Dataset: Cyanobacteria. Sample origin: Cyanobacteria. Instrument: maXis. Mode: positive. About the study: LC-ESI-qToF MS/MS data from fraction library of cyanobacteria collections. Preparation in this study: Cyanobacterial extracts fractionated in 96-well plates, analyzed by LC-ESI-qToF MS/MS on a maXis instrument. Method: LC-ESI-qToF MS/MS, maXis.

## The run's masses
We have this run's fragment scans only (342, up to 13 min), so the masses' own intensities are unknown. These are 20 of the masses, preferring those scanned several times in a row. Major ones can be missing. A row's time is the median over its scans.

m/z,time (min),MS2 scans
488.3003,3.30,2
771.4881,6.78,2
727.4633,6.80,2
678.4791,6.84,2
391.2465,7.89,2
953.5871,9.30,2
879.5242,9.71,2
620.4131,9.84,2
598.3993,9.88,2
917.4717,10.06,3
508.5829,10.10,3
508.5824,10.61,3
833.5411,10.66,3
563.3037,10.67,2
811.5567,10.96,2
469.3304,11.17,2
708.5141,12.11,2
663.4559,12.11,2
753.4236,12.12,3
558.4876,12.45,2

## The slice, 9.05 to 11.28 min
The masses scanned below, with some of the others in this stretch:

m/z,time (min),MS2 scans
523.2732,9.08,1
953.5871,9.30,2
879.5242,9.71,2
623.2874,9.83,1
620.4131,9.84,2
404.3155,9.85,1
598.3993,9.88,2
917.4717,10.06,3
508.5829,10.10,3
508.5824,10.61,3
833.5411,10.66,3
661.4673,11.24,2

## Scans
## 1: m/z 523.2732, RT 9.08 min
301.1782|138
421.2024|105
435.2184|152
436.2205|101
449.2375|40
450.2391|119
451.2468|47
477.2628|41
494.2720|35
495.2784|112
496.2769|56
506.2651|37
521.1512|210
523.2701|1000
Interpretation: Ion C32H35N4O3+, likely [M+H]+ of C32H34N4O3; structure open. A better scan would help confirm this.
Fragment ions: 523.2701: C32H35N4O3+ precursor; 495.2784: C31H35N4O2+; 477.2628: C31H33N4O+; 451.2468: C29H31N4O+; 450.2391: C31H32NO2+; 449.2375: C29H29N4O+; 435.2184: C28H27N4O+; 421.2024: C27H25N4O+; 301.1782: C19H25O3+

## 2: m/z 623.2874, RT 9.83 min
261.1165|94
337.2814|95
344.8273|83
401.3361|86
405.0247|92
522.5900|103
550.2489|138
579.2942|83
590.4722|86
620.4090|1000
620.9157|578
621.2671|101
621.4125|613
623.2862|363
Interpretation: Ion formula probably C36H39N4O6+. A better scan would help confirm this. Much of the strong signal is not assigned to this ion.

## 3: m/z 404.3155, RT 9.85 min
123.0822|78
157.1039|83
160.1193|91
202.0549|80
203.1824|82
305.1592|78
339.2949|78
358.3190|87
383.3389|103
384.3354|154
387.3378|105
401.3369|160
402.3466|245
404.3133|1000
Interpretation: Ion formula probably C25H42NO3+.

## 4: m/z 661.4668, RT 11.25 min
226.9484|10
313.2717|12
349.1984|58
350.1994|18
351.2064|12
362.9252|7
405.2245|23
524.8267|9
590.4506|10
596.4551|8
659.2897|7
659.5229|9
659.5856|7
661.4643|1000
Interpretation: Ion formula probably C37H66NaO8+.

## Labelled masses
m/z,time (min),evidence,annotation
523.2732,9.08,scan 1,probably C32H34N4O3 [M+H]+
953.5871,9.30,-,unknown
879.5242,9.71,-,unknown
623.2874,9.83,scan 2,tentatively C36H39N4O6+ (the spectrum may be mixed)
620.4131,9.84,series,"probably a PEG-type polymer or detergent, one of a series 44.026 Da apart in neutral mass"
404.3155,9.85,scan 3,tentatively C25H42NO3+
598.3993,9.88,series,"probably a PEG-type polymer or detergent, one of a series 44.026 Da apart in neutral mass"
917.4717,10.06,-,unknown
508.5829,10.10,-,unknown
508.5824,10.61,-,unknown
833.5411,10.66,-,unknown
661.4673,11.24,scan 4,tentatively C37H66NaO8+